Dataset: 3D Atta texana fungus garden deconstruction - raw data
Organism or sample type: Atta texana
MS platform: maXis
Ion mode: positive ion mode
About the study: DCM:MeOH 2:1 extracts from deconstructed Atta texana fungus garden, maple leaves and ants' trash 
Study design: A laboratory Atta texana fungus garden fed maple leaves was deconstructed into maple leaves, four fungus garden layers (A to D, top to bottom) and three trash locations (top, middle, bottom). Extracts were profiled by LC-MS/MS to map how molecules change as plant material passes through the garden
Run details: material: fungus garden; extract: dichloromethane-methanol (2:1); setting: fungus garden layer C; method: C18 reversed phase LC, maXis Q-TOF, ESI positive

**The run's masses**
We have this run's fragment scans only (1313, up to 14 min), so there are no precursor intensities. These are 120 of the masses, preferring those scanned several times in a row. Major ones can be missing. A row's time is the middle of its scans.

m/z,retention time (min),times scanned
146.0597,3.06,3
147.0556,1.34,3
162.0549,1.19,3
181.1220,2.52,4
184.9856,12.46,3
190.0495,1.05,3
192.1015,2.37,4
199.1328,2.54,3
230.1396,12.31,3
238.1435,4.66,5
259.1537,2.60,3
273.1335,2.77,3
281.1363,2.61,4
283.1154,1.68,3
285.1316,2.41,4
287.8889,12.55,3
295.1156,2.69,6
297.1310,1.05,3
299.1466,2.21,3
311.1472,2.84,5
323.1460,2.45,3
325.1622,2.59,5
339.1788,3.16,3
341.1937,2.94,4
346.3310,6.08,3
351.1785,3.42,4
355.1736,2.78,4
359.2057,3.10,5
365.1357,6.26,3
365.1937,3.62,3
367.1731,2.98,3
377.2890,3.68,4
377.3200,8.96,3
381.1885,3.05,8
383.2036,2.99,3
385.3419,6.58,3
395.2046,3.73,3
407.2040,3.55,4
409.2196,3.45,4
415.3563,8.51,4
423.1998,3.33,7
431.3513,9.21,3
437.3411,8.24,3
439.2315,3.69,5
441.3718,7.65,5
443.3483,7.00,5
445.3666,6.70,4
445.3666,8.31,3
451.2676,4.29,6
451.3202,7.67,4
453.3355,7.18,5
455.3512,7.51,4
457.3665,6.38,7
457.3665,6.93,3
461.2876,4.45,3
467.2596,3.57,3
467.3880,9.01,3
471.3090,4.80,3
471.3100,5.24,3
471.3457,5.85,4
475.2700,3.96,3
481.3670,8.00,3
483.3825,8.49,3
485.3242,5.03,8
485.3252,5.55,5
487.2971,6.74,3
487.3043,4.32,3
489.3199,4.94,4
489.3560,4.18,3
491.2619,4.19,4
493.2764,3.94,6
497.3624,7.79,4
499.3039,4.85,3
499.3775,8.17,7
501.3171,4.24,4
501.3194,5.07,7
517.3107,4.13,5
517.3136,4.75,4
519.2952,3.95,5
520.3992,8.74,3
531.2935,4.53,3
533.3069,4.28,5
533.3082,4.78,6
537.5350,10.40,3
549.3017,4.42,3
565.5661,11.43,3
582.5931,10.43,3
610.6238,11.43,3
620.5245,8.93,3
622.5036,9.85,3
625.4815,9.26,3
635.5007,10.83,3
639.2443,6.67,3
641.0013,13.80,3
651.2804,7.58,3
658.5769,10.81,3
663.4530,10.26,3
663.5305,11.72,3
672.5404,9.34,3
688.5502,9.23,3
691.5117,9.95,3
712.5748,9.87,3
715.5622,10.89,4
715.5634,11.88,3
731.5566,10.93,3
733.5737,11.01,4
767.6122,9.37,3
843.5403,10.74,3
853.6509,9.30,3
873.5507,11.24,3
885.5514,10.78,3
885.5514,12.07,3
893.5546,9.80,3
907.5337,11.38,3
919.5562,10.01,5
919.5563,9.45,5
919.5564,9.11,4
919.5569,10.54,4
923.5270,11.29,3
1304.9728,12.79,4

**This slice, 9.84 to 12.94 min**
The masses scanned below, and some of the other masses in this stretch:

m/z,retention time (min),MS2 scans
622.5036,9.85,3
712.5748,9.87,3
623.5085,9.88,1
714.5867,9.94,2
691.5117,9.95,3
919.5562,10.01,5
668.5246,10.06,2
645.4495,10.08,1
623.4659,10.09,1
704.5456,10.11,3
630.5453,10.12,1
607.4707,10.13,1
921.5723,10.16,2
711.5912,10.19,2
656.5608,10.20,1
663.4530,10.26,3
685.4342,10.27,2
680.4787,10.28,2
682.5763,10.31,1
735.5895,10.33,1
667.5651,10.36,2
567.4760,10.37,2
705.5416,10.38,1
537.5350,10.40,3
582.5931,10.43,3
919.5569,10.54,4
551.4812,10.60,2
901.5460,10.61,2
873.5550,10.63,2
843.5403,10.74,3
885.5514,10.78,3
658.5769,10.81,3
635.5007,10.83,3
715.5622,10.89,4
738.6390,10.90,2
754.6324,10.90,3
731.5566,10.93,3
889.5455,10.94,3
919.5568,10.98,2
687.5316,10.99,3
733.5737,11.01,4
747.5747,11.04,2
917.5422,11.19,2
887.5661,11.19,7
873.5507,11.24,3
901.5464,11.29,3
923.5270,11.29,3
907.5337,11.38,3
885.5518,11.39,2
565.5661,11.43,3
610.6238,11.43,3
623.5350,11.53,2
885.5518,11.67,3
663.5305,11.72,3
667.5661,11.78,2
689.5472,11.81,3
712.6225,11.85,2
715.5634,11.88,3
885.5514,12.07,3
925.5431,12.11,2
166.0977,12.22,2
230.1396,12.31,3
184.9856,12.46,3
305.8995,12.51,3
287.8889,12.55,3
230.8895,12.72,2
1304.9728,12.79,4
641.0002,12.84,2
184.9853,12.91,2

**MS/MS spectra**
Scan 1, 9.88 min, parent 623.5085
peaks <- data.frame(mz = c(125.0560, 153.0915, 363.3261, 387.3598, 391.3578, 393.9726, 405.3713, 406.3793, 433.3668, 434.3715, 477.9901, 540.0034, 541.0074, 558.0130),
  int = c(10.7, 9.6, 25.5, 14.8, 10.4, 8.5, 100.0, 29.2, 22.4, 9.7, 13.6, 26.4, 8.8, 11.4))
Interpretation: Ion formula probably C37H68NO6+. The selected precursor is its M+1 isotope peak.

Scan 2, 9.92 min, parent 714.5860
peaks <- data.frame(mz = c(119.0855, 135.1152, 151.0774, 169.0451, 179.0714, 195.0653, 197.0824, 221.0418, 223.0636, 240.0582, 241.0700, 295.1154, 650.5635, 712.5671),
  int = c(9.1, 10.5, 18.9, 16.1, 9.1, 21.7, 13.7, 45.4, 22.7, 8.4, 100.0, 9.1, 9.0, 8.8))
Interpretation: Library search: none. No formula scored well. By mass alone: 119.0855 C9H11+.

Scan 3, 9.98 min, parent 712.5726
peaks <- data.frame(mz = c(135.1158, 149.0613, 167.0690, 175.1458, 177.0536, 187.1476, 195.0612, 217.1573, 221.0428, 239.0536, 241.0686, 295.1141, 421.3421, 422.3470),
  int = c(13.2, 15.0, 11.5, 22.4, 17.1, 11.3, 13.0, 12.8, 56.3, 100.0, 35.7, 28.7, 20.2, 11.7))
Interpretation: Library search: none. No formula scored well.

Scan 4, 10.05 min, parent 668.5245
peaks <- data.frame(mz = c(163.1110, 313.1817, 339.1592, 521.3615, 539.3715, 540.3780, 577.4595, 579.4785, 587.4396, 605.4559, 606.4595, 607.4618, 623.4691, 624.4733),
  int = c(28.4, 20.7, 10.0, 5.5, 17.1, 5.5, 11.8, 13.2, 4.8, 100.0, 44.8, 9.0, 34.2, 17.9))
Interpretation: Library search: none. No formula scored well. Mass differences fit C2H7N to 623.4691, C3H9NO2 to 577.4595.

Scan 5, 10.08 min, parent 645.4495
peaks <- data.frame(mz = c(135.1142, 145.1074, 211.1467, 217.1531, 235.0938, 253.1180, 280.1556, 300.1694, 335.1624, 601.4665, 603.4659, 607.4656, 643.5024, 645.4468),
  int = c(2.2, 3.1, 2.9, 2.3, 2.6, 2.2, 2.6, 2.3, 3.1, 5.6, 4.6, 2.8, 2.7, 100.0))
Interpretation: Ion formula probably C40H62NaO5+. Another ion of the same compound would help confirm this.

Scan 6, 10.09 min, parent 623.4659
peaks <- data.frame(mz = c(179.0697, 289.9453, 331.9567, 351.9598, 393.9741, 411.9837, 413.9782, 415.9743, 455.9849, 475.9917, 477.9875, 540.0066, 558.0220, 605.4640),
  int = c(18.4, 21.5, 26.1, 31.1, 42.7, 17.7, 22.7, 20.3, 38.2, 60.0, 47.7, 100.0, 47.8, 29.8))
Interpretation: Ion formula probably C40H63O5+. Another ion of the same compound would help confirm this.

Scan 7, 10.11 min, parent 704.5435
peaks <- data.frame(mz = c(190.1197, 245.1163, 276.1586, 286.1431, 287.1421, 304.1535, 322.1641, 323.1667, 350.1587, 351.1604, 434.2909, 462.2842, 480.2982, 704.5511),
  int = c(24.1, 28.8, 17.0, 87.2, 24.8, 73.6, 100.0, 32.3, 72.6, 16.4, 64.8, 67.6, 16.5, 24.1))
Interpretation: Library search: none. Candidate ion formulas, none certain: C42H74NO7+, score 0.75. If right, neutral C42H73NO7, [M+H]+. Under C42H74NO7+: assigned product ions: 462.2842 C26H40NO6+, 434.2909 C25H40NO5+, 350.1587 C18H24NO6+, 322.1641 C17H24NO5+, 304.1535 C17H22NO4+, 287.1421 C21H19O+, 286.1431 C17H20NO3+, 276.1586 C16H22NO3+, 245.1163 C15H17O3+.

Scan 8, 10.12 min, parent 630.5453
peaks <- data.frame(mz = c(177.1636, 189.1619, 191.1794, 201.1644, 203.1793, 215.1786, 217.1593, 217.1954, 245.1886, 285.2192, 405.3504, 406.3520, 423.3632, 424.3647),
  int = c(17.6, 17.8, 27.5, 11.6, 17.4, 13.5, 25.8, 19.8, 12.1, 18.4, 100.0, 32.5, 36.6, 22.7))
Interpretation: Ion C40H72NO4+, likely [M+NH4]+ of C40H68O4; structure open.

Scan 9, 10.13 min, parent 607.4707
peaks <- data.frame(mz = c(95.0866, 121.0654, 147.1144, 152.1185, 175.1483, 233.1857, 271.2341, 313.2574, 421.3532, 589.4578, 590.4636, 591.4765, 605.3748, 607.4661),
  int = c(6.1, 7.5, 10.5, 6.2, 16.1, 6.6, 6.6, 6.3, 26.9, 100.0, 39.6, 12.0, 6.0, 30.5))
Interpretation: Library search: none. No formula scored well. By mass alone: 121.0654 C8H9O+.

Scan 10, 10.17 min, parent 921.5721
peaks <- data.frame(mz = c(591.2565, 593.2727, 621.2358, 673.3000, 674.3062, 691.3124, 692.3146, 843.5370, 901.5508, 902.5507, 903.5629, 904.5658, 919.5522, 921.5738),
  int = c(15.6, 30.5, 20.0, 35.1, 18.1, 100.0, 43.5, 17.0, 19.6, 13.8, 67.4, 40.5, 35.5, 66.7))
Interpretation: Ion formula probably C55H77N4O8+.
Peak assignments: 591.2565 C32H37N3O8+•; 621.2358 C37H35NO8+•; 691.3124 C42H45NO8+•; 902.5507 C55H74N4O7+•; 903.5629 C55H75N4O7+; 904.5658 C55H76N4O7+•; 921.5738 C55H77N4O8+ (precursor)

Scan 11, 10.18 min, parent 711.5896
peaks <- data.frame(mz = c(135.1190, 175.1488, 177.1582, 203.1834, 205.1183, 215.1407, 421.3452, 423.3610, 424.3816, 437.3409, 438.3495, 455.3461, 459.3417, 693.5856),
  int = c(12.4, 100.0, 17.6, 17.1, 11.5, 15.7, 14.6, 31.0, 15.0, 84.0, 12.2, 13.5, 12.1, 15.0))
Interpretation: Ion C46H79O5+, likely [M+H]+ of C46H78O5; structure open.
Possible structures for C46H78O5 [M+H]+ (probability): 0.32 CCCCCCCCCCCCCCCC(=O)OC1CCC2(C)C3CCC4(C)C(C5CC(C6OC6(C)C)OC5O)CCC4(C)C3=CCC2C1(C)C; 0.68 something else
Peak assignments: 175.1488 C13H19+; 421.3452 C30H45O+; 423.3610 C30H47O+; 437.3409 C30H45O2+; 438.3495 C30H46O2+•

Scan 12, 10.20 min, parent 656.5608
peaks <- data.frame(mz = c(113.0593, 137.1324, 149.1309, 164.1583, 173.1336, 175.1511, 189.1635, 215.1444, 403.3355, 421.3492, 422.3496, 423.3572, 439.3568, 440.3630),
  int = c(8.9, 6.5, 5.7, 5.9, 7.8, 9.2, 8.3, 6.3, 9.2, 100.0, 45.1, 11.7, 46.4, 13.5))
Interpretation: Ion formula probably C42H74NO4+. Some main peaks are unassigned, so the spectrum may be mixed.

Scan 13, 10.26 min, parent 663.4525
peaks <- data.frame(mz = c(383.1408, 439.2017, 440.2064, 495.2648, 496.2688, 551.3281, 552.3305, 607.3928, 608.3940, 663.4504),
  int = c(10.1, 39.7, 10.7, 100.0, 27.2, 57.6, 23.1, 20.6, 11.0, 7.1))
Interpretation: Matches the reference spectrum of Tris(2,4-di-tert-butylphenyl)phosphate. Formula C42H63O4P, ion [M+H]+, structure CC(C)(C)c1ccc(OP(=O)(Oc2ccc(C(C)(C)C)cc2C(C)(C)C)Oc2ccc(C(C)(C)C)cc2C(C)(C)C)c(C(C)(C)C)c1.
Peak assignments: 383.1408 C22H24O4P+; 439.2017 C26H32O4P+; 495.2648 C30H40O4P+; 551.3281 C34H48O4P+; 607.3928 C38H56O4P+; 663.4504 C42H64O4P+ (precursor)

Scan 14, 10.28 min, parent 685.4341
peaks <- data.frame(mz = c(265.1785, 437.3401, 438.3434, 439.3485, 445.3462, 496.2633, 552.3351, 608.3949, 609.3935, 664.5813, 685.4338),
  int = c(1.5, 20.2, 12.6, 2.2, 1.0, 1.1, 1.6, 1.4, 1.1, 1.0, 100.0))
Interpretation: Comes out with scan 13, and the two masses fit one molecule, C42H63O4P, as [M+H]+ there and [M+Na]+ here. That would make the ion C42H63NaO4P+.

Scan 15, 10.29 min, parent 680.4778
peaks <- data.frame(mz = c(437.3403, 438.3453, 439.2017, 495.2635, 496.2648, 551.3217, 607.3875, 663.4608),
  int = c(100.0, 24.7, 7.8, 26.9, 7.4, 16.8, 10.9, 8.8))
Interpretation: Appears at about the same time as scan 13, and the two masses fit one molecule, C42H63O4P, as [M+H]+ there and [M+NH4]+ here. The ion is then C42H67NO4P+.

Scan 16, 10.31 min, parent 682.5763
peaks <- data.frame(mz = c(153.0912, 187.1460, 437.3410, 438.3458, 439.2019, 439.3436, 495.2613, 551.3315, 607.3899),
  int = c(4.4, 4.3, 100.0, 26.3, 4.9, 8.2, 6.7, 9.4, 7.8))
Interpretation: Ion formula probably C44H76NO4+.
Possible structures for C44H72O4 [M+NH4]+ (probability): 0.20 CCCCCCCCCCCCCC(=O)OC1CCC2(C)C(CCC3(C)C2CC=C2C4C5(CCC(C)C4(C)OC5=O)CCC23C)C1(C)C; 0.80 something else
Peak assignments: 153.0912 C9H13O2+; 437.3410 C30H45O2+

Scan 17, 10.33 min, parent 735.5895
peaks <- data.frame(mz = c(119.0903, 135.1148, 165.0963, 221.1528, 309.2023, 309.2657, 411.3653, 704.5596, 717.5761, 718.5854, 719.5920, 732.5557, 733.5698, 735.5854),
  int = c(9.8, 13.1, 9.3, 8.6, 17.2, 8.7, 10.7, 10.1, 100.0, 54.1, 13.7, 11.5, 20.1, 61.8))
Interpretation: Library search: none. Candidate ion formulas, none certain: C43H79N2O7+, score 0.46.

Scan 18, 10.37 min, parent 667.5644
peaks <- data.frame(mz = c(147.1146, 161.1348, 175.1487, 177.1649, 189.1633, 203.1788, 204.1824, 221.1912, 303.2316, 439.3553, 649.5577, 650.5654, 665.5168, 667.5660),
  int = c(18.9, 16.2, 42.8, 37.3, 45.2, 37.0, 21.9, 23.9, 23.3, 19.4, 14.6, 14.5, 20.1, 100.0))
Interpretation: Ion formula probably C44H75O4+. This scan alone may not settle the call.

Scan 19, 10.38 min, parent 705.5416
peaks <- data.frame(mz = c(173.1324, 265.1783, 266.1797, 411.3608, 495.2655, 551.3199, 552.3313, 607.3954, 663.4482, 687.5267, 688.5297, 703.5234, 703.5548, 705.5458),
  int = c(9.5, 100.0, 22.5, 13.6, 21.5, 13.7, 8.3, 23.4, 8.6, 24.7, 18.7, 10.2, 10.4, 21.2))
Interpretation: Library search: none. No formula scored well.

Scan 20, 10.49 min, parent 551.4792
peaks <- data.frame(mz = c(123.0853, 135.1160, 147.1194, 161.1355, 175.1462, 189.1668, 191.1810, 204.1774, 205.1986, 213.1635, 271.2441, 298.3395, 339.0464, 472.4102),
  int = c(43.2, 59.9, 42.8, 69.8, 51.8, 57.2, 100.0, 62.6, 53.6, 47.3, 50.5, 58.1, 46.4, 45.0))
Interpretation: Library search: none. No formula scored well. By mass alone: 135.1160 C10H15+.

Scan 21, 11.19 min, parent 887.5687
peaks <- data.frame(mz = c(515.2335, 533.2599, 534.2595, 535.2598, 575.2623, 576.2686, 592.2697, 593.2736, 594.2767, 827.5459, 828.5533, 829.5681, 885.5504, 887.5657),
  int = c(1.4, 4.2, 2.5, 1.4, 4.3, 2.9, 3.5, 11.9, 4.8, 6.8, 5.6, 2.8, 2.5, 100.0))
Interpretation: Ion formula probably C55H75N4O6+. Likely class: Tetrapyrroles and derivatives. This scan alone may not settle the call.
Possible structures for C55H74N4O6 [M+H]+ (probability): 0.11 Bacteriochlorophyll B, CC=C1c2cc3[nH]c4c(c3C)C(=O)C(C(=O)OC)c4c3nc(cc4[nH]c(cc(n2)C1C)c(C(C)=O)c4C)C(C)C3CCC(=O)OCC=C(C)CCCC(C)CCCC(C)CCCC(C)C; 0.03 C=Cc1c(C)c2cc3nc(c4c5[nH]c(cc6nc(cc1[nH]2)C(=O)C6(C)CC)c(C)c5C(=O)C4C(=O)OC)C(CCC(=O)OCC=C(C)CCCC(C)CCCC(C)CCCC(C)C)C3C; 0.86 something else
Peak assignments: 515.2335 C34H31N2O3+; 534.2595 C30H36N3O6+; 535.2598 C34H35N2O4+; 575.2623 C35H35N4O4+; 592.2697 C37H38NO6+; 593.2736 C35H37N4O5+; 827.5459 C53H71N4O4+; 887.5657 C55H75N4O6+ (precursor)

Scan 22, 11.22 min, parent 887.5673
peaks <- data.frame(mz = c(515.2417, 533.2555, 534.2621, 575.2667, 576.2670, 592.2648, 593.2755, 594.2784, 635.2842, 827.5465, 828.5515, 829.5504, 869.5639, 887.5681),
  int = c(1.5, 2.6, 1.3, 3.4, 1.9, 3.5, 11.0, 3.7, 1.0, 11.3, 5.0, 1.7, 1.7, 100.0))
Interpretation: Ion formula probably C55H75N4O6+. Likely class: Tetrapyrroles and derivatives. This scan alone may not settle the call.
Possible structures for C55H74N4O6 [M+H]+ (probability): 0.12 Bacteriochlorophyll B, CC=C1c2cc3[nH]c4c(c3C)C(=O)C(C(=O)OC)c4c3nc(cc4[nH]c(cc(n2)C1C)c(C(C)=O)c4C)C(C)C3CCC(=O)OCC=C(C)CCCC(C)CCCC(C)CCCC(C)C; 0.04 C=Cc1c(C)c2cc3nc(c4c5[nH]c(cc6nc(cc1[nH]2)C(=O)C6(C)CC)c(C)c5C(=O)C4C(=O)OC)C(CCC(=O)OCC=C(C)CCCC(C)CCCC(C)CCCC(C)C)C3C; 0.84 something else
Peak assignments: 533.2555 C33H33N4O3+; 575.2667 C35H35N4O4+; 592.2648 C35H36N4O5+•; 593.2755 C35H37N4O5+; 635.2842 C37H39N4O6+; 827.5465 C53H71N4O4+; 887.5681 C55H75N4O6+ (precursor)

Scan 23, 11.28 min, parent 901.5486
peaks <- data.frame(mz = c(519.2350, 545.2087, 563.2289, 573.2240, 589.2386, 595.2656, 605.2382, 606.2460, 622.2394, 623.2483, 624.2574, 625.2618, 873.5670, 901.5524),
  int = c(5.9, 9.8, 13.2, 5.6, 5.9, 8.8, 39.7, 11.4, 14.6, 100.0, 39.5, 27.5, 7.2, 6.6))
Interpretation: Tentatively C=CC1=C(C)C2=NC1=CC1=NC(=C(CC)C1=CO)C=c1[nH]c3c(c1C)C(=O)C(O)(C(=O)OC)C=3C1=NC(=C2)C(C)C1CCC(=O)OCC=C(C)CCCC(C)CCCC(C)CCCC(C)C or a related isomer (C55H72N4O7, [M+H]+).
Peak assignments: 519.2350 C31H35O7+; 545.2087 C34H29N2O5+; 563.2289 C33H31N4O5+; 573.2240 C37H33O6+; 595.2656 C37H39O7+; 605.2382 C35H33N4O6+; 606.2460 C37H36NO7+; 622.2394 C35H34N4O7+•; 623.2483 C35H35N4O7+; 624.2574 C35H36N4O7+•; 625.2618 C35H37N4O7+; 901.5524 C55H73N4O7+ (precursor)

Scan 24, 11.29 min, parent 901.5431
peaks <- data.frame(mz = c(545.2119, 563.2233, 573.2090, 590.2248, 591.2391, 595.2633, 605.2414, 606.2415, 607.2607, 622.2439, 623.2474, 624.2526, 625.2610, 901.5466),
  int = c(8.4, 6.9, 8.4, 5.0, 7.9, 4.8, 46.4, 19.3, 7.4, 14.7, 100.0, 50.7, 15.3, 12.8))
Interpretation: Tentatively C=CC1=C(C)C2=NC1=CC1=NC(=C(CC)C1=CO)C=c1[nH]c3c(c1C)C(=O)C(O)(C(=O)OC)C=3C1=NC(=C2)C(C)C1CCC(=O)OCC=C(C)CCCC(C)CCCC(C)CCCC(C)C or a related isomer (C55H72N4O7, [M+H]+).
Peak assignments: 591.2391 C37H35O7+; 605.2414 C35H33N4O6+; 622.2439 C35H34N4O7+•; 623.2474 C35H35N4O7+; 901.5466 C55H73N4O7+ (precursor)

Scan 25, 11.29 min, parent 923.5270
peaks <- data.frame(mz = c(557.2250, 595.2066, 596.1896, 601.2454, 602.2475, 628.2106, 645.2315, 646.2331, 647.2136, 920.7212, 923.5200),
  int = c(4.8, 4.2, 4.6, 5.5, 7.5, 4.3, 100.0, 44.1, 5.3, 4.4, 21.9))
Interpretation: Appears at about the same time as scan 23, and together they fit one molecule, C55H72N4O7, as [M+H]+ there and [M+Na]+ here. So this ion is probably C55H72N4NaO7+.
Peak assignments: 595.2066 C37H32NaO6+; 601.2454 C36H33N4O5+; 923.5200 C55H72N4NaO7+ (precursor)

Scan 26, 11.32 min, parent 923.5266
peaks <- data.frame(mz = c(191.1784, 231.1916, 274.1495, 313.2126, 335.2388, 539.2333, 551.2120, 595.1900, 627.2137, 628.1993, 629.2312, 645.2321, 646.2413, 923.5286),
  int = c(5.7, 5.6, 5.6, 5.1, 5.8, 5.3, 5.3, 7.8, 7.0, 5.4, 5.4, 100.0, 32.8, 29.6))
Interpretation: Elutes with scan 23, and the two masses fit one molecule, C55H72N4O7, as [M+H]+ there and [M+Na]+ here. So this ion is probably C55H72N4NaO7+.
Peak assignments: 191.1784 C14H23+; 539.2333 C36H31N2O3+; 551.2120 C31H32N2NaO6+; 923.5286 C55H72N4NaO7+ (precursor)

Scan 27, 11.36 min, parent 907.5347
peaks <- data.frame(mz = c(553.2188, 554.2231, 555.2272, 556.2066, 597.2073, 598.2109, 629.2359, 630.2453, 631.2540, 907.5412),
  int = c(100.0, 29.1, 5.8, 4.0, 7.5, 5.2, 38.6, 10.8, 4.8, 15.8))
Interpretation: Ion formula probably C55H72N4NaO6+.
Possible structures for C55H72N4O6 [M+Na]+ (probability): 0.12 Pheophytin-b, C=Cc1c(C)c2cc3nc(c4c5[nH]c(cc6nc(cc1[nH]2)C(C=O)=C6CC)c(C)c5C(=O)C4C(=O)OC)C(CCC(=O)OCC=C(C)CCCC(C)CCCC(C)CCCC(C)C)C3C; 0.88 something else
Peak assignments: 553.2188 C33H30N4NaO3+; 556.2066 C34H31NNaO5+; 597.2073 C34H30N4NaO5+; 907.5412 C55H72N4NaO6+ (precursor)

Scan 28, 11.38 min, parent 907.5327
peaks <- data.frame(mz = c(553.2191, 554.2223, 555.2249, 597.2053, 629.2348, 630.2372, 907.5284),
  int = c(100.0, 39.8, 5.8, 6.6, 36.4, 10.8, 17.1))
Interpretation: Ion formula probably C55H72N4NaO6+.
Possible structures for C55H72N4O6 [M+Na]+ (probability): 0.13 Pheophytin-b, C=Cc1c(C)c2cc3nc(c4c5[nH]c(cc6nc(cc1[nH]2)C(C=O)=C6CC)c(C)c5C(=O)C4C(=O)OC)C(CCC(=O)OCC=C(C)CCCC(C)CCCC(C)CCCC(C)C)C3C; 0.87 something else
Peak assignments: 553.2191 C33H30N4NaO3+; 629.2348 C35H34N4NaO6+; 907.5284 C55H72N4NaO6+ (precursor)

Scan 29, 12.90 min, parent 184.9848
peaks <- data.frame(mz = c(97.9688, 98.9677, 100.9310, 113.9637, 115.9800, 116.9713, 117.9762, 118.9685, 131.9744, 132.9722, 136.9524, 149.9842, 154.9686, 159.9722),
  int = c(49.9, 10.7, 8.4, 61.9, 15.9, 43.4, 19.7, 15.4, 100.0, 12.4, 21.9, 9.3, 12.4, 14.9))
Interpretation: Likely inorganic or metal-containing ion.

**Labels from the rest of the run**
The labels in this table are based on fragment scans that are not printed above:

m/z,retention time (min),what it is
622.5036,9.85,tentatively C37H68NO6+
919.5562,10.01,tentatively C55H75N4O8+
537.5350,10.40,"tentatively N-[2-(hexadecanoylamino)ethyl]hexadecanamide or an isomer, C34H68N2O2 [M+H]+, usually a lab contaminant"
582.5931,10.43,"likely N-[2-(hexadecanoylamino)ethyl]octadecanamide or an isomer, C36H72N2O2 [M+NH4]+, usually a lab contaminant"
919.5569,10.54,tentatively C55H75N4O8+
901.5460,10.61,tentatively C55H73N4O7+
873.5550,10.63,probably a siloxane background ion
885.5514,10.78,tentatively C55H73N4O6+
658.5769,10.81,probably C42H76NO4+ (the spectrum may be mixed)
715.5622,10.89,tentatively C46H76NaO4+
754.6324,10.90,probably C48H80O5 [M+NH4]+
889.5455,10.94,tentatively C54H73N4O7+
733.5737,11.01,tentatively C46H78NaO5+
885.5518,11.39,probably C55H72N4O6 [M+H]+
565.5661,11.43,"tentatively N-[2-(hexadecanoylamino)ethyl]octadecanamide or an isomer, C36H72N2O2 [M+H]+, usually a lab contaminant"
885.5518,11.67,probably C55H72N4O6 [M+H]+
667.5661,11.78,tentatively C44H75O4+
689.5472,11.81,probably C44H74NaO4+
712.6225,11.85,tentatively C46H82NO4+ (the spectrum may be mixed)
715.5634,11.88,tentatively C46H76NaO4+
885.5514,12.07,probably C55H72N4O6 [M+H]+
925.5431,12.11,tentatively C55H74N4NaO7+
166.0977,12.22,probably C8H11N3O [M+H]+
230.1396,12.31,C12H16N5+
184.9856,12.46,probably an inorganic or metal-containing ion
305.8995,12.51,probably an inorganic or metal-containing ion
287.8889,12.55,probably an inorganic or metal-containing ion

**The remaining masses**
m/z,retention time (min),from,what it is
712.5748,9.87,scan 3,unknown
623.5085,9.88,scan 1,perhaps an isotope peak of C37H68NO6+
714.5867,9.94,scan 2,unknown
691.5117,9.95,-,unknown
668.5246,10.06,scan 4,unknown
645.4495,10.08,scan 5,tentatively C40H62NaO5+
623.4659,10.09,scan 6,tentatively C40H63O5+
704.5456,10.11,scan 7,unknown
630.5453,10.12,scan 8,probably C40H68O4 [M+NH4]+
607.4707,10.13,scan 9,unknown
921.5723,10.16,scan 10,tentatively C55H77N4O8+
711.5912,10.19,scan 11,probably C46H78O5 [M+H]+
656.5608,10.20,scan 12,tentatively C42H74NO4+ (the spectrum may be mixed)
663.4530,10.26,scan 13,"putatively Tris(2,4-di-tert-butylphenyl)phosphate, C42H63O4P [M+H]+, usually a lab contaminant"
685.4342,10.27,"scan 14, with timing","probably [M+Na]+ of the molecule that gives 663.4530 (putatively Tris(2,4-di-tert-butylphenyl)phosphate), usually a lab contaminant"
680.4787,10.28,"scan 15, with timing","probably [M+NH4]+ of the molecule that gives 663.4530 (putatively Tris(2,4-di-tert-butylphenyl)phosphate), usually a lab contaminant"
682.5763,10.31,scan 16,tentatively C44H76NO4+
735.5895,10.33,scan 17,unknown
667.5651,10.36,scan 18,tentatively C44H75O4+
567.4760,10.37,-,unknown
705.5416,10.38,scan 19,unknown
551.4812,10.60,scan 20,unknown
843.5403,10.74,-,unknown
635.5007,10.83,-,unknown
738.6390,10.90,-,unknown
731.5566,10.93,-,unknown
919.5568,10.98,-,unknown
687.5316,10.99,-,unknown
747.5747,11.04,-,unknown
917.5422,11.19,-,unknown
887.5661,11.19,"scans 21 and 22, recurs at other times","tentatively C55H75N4O6+ (perhaps background, or a peak's tail)"
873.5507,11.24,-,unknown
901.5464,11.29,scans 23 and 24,"tentatively C=CC1=C(C)C2=NC1=CC1=NC(=C(CC)C1=CO)C=c1[nH]c3c(c1C)C(=O)C(O)(C(=O)OC)C=3C1=NC(=C2)C(C)C1CCC(=O)OCC=C(C)CCCC(C)CCCC(C)CCCC(C)C or an isomer, C55H72N4O7 [M+H]+"
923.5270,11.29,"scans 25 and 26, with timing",probably [M+Na]+ of the molecule that gives 901.5464 (C55H72N4O7)
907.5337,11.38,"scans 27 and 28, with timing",probably [M+Na]+ of the molecule that gives 885.5518 (C55H72N4O6)
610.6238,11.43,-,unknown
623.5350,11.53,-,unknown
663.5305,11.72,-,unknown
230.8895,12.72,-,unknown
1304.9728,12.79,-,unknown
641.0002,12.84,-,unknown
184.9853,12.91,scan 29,probably an inorganic or metal-containing ion

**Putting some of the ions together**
- At 10.26 min, 3 masses probably come from one molecule, putatively Tris(2,4-di-tert-butylphenyl)phosphate (C42H63O4P), usually a lab contaminant: 663.4530 [M+H]+, 685.4342 [M+Na]+ and 680.4787 [M+NH4]+.
- At 11.29 min, 2 masses probably come from one molecule, tentatively C=CC1=C(C)C2=NC1=CC1=NC(=C(CC)C1=CO)C=c1[nH]c3c(c1C)C(=O)C(O)(C(=O)OC)C=3C1=NC(=C2)C(C)C1CCC(=O)OCC=C(C)CCCC(C)CCCC(C)CCCC(C)C or an isomer (C55H72N4O7): 901.5464 [M+H]+ and 923.5270 [M+Na]+.
- At 11.39 min, 2 masses probably come from one molecule, C55H72N4O6: 885.5518 [M+H]+ and 907.5337 [M+Na]+.